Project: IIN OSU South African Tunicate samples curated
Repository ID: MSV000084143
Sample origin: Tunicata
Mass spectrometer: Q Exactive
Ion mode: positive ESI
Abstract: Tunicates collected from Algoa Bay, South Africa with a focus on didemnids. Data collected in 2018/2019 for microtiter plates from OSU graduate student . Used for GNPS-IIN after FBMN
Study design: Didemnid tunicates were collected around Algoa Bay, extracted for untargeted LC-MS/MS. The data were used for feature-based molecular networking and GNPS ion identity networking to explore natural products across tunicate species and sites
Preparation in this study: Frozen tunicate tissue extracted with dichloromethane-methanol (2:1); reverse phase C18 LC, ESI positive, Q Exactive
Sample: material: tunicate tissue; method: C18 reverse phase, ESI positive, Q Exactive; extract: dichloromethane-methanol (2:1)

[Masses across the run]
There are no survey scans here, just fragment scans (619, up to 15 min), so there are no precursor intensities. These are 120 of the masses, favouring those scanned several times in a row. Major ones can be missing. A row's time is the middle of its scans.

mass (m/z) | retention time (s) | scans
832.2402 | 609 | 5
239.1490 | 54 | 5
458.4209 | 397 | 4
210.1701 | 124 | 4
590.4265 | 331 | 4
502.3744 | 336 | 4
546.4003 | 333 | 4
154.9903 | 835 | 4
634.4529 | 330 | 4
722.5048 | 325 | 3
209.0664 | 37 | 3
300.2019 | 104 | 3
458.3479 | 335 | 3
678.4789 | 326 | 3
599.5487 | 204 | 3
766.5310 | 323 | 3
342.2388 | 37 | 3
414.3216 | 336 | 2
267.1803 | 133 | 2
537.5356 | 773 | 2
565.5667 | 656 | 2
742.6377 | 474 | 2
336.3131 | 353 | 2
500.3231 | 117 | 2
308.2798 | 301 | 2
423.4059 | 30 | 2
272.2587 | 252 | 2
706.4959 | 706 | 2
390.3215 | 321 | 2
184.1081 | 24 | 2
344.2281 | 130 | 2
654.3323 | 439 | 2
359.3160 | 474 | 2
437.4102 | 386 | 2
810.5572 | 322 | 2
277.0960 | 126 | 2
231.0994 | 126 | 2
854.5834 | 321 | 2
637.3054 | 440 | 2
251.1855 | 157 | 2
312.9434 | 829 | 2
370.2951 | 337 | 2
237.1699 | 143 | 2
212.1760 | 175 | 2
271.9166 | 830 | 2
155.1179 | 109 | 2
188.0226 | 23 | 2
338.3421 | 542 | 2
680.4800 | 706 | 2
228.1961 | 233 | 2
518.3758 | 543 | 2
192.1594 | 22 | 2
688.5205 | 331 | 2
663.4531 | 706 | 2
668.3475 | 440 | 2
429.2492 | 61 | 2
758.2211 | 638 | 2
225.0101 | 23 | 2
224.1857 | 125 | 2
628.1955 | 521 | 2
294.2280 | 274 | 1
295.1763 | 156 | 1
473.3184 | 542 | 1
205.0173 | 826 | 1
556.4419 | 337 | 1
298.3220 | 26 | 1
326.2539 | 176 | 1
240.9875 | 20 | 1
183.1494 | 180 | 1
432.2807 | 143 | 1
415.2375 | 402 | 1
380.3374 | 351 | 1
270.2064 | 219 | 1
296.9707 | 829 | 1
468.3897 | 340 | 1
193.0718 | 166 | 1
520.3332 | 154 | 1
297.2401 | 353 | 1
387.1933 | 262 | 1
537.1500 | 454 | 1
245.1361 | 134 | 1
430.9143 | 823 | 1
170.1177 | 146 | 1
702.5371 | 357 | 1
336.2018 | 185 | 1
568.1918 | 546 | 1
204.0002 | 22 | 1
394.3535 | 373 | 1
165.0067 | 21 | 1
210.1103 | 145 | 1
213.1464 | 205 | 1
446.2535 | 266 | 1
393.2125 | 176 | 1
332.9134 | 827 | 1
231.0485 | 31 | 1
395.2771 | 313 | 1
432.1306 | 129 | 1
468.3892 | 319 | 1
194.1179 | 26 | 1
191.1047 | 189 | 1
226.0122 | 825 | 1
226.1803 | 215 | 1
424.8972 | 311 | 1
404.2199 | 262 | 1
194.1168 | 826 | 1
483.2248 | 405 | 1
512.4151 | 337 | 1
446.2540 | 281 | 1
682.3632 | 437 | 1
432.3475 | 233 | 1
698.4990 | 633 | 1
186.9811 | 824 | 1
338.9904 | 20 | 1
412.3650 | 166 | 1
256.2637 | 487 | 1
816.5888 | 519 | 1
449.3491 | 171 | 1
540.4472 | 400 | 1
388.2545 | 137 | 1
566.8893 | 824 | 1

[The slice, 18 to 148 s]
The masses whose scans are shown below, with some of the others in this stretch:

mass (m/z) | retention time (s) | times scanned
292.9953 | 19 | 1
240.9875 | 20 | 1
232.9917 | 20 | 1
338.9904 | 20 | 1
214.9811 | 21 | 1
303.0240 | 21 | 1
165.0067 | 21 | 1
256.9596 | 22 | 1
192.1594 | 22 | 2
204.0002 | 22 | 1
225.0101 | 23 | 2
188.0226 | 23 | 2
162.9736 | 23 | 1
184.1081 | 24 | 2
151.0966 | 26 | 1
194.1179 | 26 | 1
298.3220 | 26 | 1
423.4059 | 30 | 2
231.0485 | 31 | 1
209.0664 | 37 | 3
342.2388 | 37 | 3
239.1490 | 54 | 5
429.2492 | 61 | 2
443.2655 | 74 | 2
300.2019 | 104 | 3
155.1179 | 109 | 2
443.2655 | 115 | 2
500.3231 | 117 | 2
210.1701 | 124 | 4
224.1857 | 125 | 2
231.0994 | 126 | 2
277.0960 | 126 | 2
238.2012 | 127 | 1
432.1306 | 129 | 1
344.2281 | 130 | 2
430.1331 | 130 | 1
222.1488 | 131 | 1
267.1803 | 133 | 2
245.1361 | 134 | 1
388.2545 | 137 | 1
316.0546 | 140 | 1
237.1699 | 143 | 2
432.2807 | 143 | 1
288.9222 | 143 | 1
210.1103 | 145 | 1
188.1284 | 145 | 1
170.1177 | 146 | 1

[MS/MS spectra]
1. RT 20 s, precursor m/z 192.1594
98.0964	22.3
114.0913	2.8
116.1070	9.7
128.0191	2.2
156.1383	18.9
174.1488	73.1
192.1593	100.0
Putatively Triisopropanolamine (C9H21NO3, [M+H]+): C(C)(O)CN(CC(C)O)CC(C)O Stereochemistry is not determined.
Assigned peaks: 98.0964 = C6H12N+; 114.0913 = C6H12NO+; 116.1070 = C6H14NO+ (loss of C3H8O2); 156.1383 = C9H18NO+ (loss of 2 H2O); 174.1488 = C9H20NO2+ (loss of H2O); 192.1593 = precursor

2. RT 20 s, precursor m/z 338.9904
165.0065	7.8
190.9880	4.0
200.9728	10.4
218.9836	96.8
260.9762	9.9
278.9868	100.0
Reads as inorganic or metal-containing ion.

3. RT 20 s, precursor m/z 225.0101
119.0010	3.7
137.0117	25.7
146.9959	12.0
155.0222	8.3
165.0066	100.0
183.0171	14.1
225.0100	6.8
Best ion formula, uncertain: C7H10KN2O2S+.
Assigned peaks: 137.0117 = C4H6KN2O+ (loss of C3H4OS); 146.9959 = C5H4KN2O+ (loss of C2H6OS); 155.0222 = C4H8KN2O2+ (loss of C3H2S); 165.0066 = C5H6KN2O2+ (loss of C2H4S); 225.0100 = precursor

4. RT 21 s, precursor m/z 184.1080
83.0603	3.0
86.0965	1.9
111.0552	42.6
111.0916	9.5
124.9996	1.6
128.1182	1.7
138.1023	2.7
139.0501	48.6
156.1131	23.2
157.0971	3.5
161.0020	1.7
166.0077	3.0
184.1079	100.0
Likely formula C8H13N3O2 ([M+H]+, ion C8H14N3O2+).
Assigned peaks: 83.0603 = C4H7N2+; 111.0552 = C5H7N2O+ (loss of C3H7NO); 111.0916 = C6H11N2+ (loss of C2H3NO2); 138.1023 = C7H12N3+ (loss of CH2O2); 139.0501 = C6H7N2O2+ (loss of C2H7N); 156.1131 = C7H14N3O+ (loss of CO); 157.0971 = C7H13N2O2+ (loss of HCN); 184.1079 = precursor

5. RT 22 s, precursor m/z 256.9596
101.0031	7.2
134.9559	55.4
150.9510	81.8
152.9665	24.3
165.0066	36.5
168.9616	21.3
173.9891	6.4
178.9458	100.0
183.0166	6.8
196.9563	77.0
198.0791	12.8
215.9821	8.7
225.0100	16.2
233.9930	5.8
Reads as inorganic or metal-containing ion.

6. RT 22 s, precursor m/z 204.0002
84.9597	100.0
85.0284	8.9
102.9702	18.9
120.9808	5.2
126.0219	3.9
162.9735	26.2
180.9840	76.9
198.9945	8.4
Reads as inorganic or metal-containing ion.

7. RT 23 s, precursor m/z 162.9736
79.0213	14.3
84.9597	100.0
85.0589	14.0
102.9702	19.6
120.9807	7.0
Reads as inorganic or metal-containing ion.

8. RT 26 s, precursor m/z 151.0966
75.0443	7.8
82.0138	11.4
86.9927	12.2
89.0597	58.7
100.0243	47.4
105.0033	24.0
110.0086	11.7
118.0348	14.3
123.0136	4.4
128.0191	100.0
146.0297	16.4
The ion is C6H15O4+. Much of the strong signal is not assigned to this ion.

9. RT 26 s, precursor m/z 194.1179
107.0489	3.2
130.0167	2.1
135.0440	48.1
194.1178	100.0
The ion is C11H16NO2+.
Assigned peaks: 107.0489 = C7H7O+ (loss of C4H9NO); 135.0440 = C8H7O2+ (loss of C3H9N); 194.1178 = precursor

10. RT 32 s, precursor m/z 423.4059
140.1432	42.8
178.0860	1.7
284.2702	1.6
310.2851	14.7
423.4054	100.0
Likely formula C25H50N4O ([M+H]+, ion C25H51N4O+).
Assigned peaks: 140.1432 = C9H18N+; 310.2851 = C18H36N3O+; 423.4054 = precursor
Structure candidates for C25H50N4O [M+H]+, most likely first: CC1(C)CC(NCCCCCCN(C=O)C2CC(C)(C)NC(C)(C)C2)CC(C)(C)N1, p=0.06; 2,7-bis[(2,2,6,6-tetramethylpiperidin-4-yl)amino]heptanal, CC1(C)CC(NCCCCCC(C=O)NC2CC(C)(C)NC(C)(C)C2)CC(C)(C)N1, p=0.05; something else, p=0.89

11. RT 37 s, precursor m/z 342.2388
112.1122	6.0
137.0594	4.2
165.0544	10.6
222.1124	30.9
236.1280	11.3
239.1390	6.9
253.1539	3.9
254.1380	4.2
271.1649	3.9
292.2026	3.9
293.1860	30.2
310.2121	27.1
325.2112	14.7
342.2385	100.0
Best ion formula, uncertain: C17H32N3O4+.
Assigned peaks: 112.1122 = C7H14N+; 137.0594 = C8H9O2+; 165.0544 = C9H9O3+; 239.1390 = C12H19N2O3+; 253.1539 = C13H21N2O3+ (loss of C4H11NO); 254.1380 = C13H20NO4+ (loss of C4H12N2); 271.1649 = C13H23N2O4+ (loss of C4H9N); 292.2026 = C16H26N3O2+; 293.1860 = C16H25N2O3+; 310.2121 = C16H28N3O3+ (loss of CH4O); 325.2112 = C17H29N2O4+ (loss of NH3); 342.2385 = precursor

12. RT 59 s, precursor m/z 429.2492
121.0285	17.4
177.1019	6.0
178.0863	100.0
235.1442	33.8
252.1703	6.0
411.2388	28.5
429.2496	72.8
Likely formula C23H32N4O4 ([M+H]+, ion C23H33N4O4+). Class: Benzene and substituted derivatives.
Assigned peaks: 121.0285 = C7H5O2+; 177.1019 = C10H13N2O+; 178.0863 = C10H12NO2+; 235.1442 = C13H19N2O2+; 252.1703 = C13H22N3O2+; 411.2388 = C23H31N4O3+ (loss of H2O); 429.2496 = precursor
Structure candidates for C23H32N4O4 [M+H]+, most likely first: O=C(NCCCNCCCNCCCNC(=O)c1cccc(O)c1)c1cccc(O)c1 (in silico), p=0.12; something else, p=0.88

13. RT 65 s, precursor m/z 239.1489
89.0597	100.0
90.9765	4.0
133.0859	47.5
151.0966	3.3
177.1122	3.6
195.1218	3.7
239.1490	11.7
The ion is C10H23O6+. Class: Organooxygen compounds.
Assigned peaks: 89.0597 = C4H9O2+; 133.0859 = C6H13O3+; 239.1490 = precursor

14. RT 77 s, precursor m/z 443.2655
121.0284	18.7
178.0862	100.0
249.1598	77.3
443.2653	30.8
Likely formula C24H34N4O4 ([M+H]+, ion C24H35N4O4+).
Assigned peaks: 121.0284 = C7H5O2+; 178.0862 = C10H12NO2+; 249.1598 = C14H21N2O2+; 443.2653 = precursor
Structure candidates for C24H34N4O4 [M+H]+, most likely first: O=C(NCCCNCCCCNCCCNC(=O)c1ccccc1O)c1ccccc1O, p=0.23; O=C(NCCCNCCCCNCCCNC(=O)c1ccc(O)cc1)c1ccc(O)cc1 (in silico), p=0.09; something else, p=0.68

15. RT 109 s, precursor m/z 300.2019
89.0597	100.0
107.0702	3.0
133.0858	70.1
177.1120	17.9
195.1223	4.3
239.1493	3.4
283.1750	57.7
[M+NH4]+ of C12H26O7: Hexaethylene glycol, OCCOCCOCCOCCOCCOCCO.
Assigned peaks: 89.0597 = C4H9O2+ (*CCOCCO); 133.0858 = C6H13O3+ (*CCOCCOCCO); 195.1223 = C8H19O5+ (*OCCOCCOCCOCCO); 283.1750 = C12H27O7+ (loss of NH3)
Structure candidates for C12H26O7 [M+NH4]+, most likely first: Hexaethylene glycol, OCCOCCOCCOCCOCCOCCO, p=0.95; something else, p=0.05

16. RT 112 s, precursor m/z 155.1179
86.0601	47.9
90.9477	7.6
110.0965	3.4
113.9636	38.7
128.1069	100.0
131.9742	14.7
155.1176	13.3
Likely formula C8H14N2O ([M+H]+, ion C8H15N2O+).
Assigned peaks: 86.0601 = C4H8NO+ (loss of C4H7N); 128.1069 = C7H14NO+ (loss of HCN); 155.1176 = precursor
Structure candidates for C8H14N2O [M+H]+, most likely first: 4-propan-2-ylmorpholine-3-carbonitrile, CC(C)N1CCOCC1C#N, p=0.14; 2-methyl-2-morpholin-4-ylpropanenitrile, CC(C)(C#N)N1CCOCC1, p=0.03; something else, p=0.83

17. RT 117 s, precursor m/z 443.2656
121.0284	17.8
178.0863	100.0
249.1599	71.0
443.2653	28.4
Likely formula C24H34N4O4 ([M+H]+, ion C24H35N4O4+).
Assigned peaks: 121.0284 = C7H5O2+; 178.0863 = C10H12NO2+; 249.1599 = C14H21N2O2+; 443.2653 = precursor
Structure candidates for C24H34N4O4 [M+H]+, most likely first: O=C(NCCCNCCCCNCCCNC(=O)c1ccccc1O)c1ccccc1O, p=0.23; O=C(NCCCNCCCCNCCCNC(=O)c1ccc(O)cc1)c1ccc(O)cc1 (in silico), p=0.09; something else, p=0.68

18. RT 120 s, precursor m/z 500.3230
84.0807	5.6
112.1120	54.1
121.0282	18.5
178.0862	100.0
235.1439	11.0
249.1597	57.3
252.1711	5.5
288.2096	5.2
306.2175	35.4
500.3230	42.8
Likely formula C27H41N5O4 ([M+H]+, ion C27H42N5O4+).
Assigned peaks: 84.0807 = C5H10N+; 112.1120 = C7H14N+; 121.0282 = C7H5O2+; 178.0862 = C10H12NO2+; 235.1439 = C13H19N2O2+; 249.1597 = C14H21N2O2+; 252.1711 = C13H22N3O2+; 306.2175 = C17H28N3O2+; 500.3230 = precursor
Structure candidates for C27H41N5O4 [M+H]+, most likely first: O=C(NCCCNCCCCNCCCNCCCNC(=O)c1ccc(O)cc1)c1ccc(O)cc1 (in silico), p=0.12; something else, p=0.88

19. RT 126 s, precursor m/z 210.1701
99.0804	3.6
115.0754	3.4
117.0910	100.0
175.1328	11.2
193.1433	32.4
Likely formula C9H20O4 ([M+NH4]+, ion C9H24NO4+). Class: Organooxygen compounds.
Assigned peaks: 117.0910 = C6H13O2+; 175.1328 = C9H19O3+ (loss of H2O + NH3); 193.1433 = C9H21O4+ (loss of NH3)
Structure candidates for C9H20O4 [M+NH4]+, most likely first: 1-[2-(2-hydroxypropoxy)propoxy]propan-2-ol, CC(O)COCC(C)OCC(C)O, p=0.12; 3-[3-(3-hydroxypropoxy)propoxy]propan-1-ol, OCCCOCCCOCCCO, p=0.08; something else, p=0.80

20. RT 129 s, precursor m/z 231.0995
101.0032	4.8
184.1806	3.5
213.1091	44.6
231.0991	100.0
Elutes with scan 19, and the two masses fit one molecule, C9H20O4, as [M+NH4]+ there and [M+K]+ here. The ion is then C9H20KO4+.

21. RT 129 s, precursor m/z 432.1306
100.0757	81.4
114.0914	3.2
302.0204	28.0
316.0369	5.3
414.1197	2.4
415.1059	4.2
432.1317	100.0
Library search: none. Ranked ion formulas (unconfirmed): C21H22NO9+, score 0.86. Low-mass fragments fit 100.0757 C5H10NO+.

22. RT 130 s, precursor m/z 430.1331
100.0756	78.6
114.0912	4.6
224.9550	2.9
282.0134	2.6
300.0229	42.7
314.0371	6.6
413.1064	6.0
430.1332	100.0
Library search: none. Ranked ion formulas (unconfirmed): C18H29BrN3O4+, score 0.14. Low-mass fragments fit 100.0756 C5H10NO+.

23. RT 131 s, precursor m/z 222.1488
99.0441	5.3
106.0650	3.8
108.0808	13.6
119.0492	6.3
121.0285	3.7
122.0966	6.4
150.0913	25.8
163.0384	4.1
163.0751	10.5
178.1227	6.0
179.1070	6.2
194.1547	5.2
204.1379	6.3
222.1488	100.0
The ion is C13H20NO2+.
Assigned peaks: 99.0441 = C5H7O2+; 106.0650 = C7H8N+; 108.0808 = C7H10N+; 119.0492 = C8H7O+; 121.0285 = C7H5O2+; 122.0966 = C8H12N+; 150.0913 = C9H12NO+ (loss of C4H8O); 163.0751 = C10H11O2+ (loss of C3H9N); 178.1227 = C11H16NO+ (loss of C2H4O); 179.1070 = C11H15O2+ (loss of C2H5N); 194.1547 = C12H20NO+ (loss of CO); 204.1379 = C13H18NO+ (loss of H2O); 222.1488 = precursor

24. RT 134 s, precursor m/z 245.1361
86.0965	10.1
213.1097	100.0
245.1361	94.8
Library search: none. No confident formula. Neutral losses: CH4O to 213.1097. Low-mass fragments fit 86.0965 C5H12N+.

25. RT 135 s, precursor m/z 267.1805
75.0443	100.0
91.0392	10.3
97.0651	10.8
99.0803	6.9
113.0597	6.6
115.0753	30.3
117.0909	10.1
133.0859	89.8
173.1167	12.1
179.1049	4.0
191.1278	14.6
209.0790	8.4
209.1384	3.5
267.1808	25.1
Likely formula C12H26O6 ([M+H]+, ion C12H27O6+).
Assigned peaks: 75.0443 = C3H7O2+; 91.0392 = C3H7O3+; 97.0651 = C6H9O+; 99.0803 = C6H11O+; 113.0597 = C6H9O2+; 115.0753 = C6H11O2+; 117.0909 = C6H13O2+; 133.0859 = C6H13O3+; 173.1167 = C9H17O3+; 191.1278 = C9H19O4+ (loss of C3H8O2); 267.1808 = precursor
Structure candidates for C12H26O6 [M+H]+, most likely first: 1-[2,3-bis(2-hydroxypropoxy)propoxy]propan-2-ol, CC(O)COCC(COCC(C)O)OCC(C)O, p=0.17; CC(O)COCC(O)COCC(C)OCC(C)O (in silico), p=0.07; 3-[2,3-bis(3-hydroxypropoxy)propoxy]propan-1-ol, OCCCOCC(COCCCO)OCCCO, p=0.04; 2-[2,3-bis(2-hydroxypropoxy)propoxy]propan-1-ol, CC(O)COCC(COC(C)CO)OCC(C)O, p=0.04; something else, p=0.68

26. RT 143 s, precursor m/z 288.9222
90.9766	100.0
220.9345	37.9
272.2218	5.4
Reads as inorganic or metal-containing ion.

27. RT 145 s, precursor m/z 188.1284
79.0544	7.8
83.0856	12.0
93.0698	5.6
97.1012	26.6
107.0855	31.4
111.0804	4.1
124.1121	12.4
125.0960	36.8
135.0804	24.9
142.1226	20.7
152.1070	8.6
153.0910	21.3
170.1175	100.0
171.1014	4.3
[M+H]+ of C9H17NO3; best candidate, uncertain: 9-amino-9-oxononanoic acid, NC(=O)CCCCCCCC(=O)O.
Assigned peaks: 79.0544 = C6H7+; 83.0856 = C6H11+; 93.0698 = C7H9+; 97.1012 = C7H13+ (loss of C2H5NO3); 107.0855 = C8H11+; 111.0804 = C7H11O+ (loss of C2H7NO2); 124.1121 = C8H14N+ (loss of CH2O2 + H2O); 125.0960 = C8H13O+ (loss of CH5NO2); 135.0804 = C9H11O+ (loss of 2 H2O + NH3); 142.1226 = C8H16NO+ (loss of CH2O2); 152.1070 = C9H14NO+ (loss of 2 H2O); 153.0910 = C9H13O2+ (loss of H2O + NH3); 170.1175 = C9H16NO2+ (loss of H2O); 171.1014 = C9H15O3+ (loss of NH3)
Structure candidates for C9H17NO3 [M+H]+, most likely first: 9-amino-9-oxononanoic acid, NC(=O)CCCCCCCC(=O)O, p=0.53; 8-amino-7-oxononanoic acid, CC(N)C(=O)CCCCCC(=O)O, p=0.07; 8-amino-2-methyl-8-oxooctanoic acid, CC(CCCCCC(N)=O)C(=O)O, p=0.05; something else, p=0.35

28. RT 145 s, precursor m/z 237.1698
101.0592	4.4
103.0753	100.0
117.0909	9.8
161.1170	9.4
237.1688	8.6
Likely formula C11H24O5 ([M+H]+, ion C11H25O5+). Class: Organooxygen compounds.
Assigned peaks: 101.0592 = C5H9O2+; 103.0753 = C5H11O2+; 117.0909 = C6H13O2+; 161.1170 = C8H17O3+ (loss of C3H8O2); 237.1688 = precursor
Structure candidates for C11H24O5 [M+H]+, most likely first: CC(O)COC(C)COC(C)COCCO, p=0.29; CC(CO)OCC(C)OCC(C)OCCO (in silico), p=0.06; something else, p=0.65

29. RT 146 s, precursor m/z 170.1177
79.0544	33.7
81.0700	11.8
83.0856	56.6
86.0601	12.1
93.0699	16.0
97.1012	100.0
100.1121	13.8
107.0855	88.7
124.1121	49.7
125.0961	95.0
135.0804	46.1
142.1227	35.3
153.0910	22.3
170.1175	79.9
Appears at about the same time as scan 27, and together they fit one molecule, C9H17NO3, as [M+H]+ there and [M+H-H2O]+ here. The ion is then C9H16NO2+.
Assigned peaks: 79.0544 = C6H7+ (loss of C3H9NO2); 81.0700 = C6H9+ (loss of C3H7NO2); 83.0856 = C6H11+ (loss of C3H5NO2); 86.0601 = C4H8NO+ (loss of C5H8O); 93.0699 = C7H9+ (loss of C2H7NO2); 97.1012 = C7H13+ (loss of C2H3NO2); 100.1121 = C6H14N+ (loss of C3H2O2); 107.0855 = C8H11+ (loss of CH5NO2); 124.1121 = C8H14N+ (loss of CH2O2); 125.0961 = C8H13O+ (loss of CH3NO); 135.0804 = C9H11O+ (loss of H2O + NH3); 142.1227 = C8H16NO+ (loss of CO); 153.0910 = C9H13O2+ (loss of NH3); 170.1175 = precursor

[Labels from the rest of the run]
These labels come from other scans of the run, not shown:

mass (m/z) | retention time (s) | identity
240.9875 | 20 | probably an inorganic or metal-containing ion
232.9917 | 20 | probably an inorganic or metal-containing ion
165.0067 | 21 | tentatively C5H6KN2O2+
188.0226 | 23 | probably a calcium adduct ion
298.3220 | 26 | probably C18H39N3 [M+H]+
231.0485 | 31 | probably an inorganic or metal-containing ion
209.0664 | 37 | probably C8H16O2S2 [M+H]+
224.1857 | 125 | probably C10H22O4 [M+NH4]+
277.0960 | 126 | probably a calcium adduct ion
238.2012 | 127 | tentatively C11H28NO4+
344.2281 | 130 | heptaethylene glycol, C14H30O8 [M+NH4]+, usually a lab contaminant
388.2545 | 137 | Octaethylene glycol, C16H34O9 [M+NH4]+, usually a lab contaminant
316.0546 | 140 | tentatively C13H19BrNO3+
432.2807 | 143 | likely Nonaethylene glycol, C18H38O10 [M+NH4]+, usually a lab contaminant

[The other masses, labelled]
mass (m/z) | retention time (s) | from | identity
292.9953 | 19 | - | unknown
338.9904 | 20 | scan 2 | probably an inorganic or metal-containing ion
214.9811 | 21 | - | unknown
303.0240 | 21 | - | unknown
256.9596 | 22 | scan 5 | probably an inorganic or metal-containing ion
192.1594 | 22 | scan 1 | putatively Triisopropanolamine, C9H21NO3 [M+H]+, usually a lab contaminant
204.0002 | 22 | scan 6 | probably an inorganic or metal-containing ion
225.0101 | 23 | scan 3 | tentatively C7H10KN2O2S+
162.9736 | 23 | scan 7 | probably an inorganic or metal-containing ion
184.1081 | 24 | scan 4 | probably C8H13N3O2 [M+H]+
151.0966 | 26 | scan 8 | probably C6H15O4+ (the spectrum may be mixed)
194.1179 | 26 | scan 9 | C11H16NO2+
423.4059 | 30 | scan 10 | probably C25H50N4O [M+H]+
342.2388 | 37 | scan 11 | tentatively C17H32N3O4+
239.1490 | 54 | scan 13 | C10H23O6+
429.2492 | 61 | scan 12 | probably C23H32N4O4 [M+H]+
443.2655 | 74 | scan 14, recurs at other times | probably C24H34N4O4 [M+H]+ (perhaps background, or a peak's tail)
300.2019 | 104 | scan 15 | Hexaethylene glycol, C12H26O7 [M+NH4]+, usually a lab contaminant
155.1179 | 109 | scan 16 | probably C8H14N2O [M+H]+
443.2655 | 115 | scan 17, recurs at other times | probably C24H34N4O4 [M+H]+ (perhaps background, or a peak's tail)
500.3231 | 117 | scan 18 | probably C27H41N5O4 [M+H]+
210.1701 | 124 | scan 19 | probably C9H20O4 [M+NH4]+
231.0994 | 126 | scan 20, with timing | probably [M+K]+ of the molecule that gives 210.1701 (C9H20O4)
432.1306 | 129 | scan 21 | unknown
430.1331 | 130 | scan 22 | unknown
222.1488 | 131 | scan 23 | C13H20NO2+
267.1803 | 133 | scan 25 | probably C12H26O6 [M+H]+
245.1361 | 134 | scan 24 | unknown
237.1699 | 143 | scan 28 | probably C11H24O5 [M+H]+
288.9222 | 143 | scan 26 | probably an inorganic or metal-containing ion
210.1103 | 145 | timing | probably [M+Na]+ of the molecule that gives 188.1284 (tentatively 9-amino-9-oxononanoic acid)
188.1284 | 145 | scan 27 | tentatively 9-amino-9-oxononanoic acid, C9H17NO3 [M+H]+
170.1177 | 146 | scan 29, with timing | probably [M+H-H2O]+ of the molecule that gives 188.1284 (tentatively 9-amino-9-oxononanoic acid)

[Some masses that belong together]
- At 124 s, 2 masses probably come from one molecule, C9H20O4: 210.1701 [M+NH4]+ and 231.0994 [M+K]+.
- At 145 s, 3 masses probably come from one molecule, tentatively 9-amino-9-oxononanoic acid (C9H17NO3): 188.1284 [M+H]+, 210.1103 [M+Na]+ and 170.1177 [M+H-H2O]+.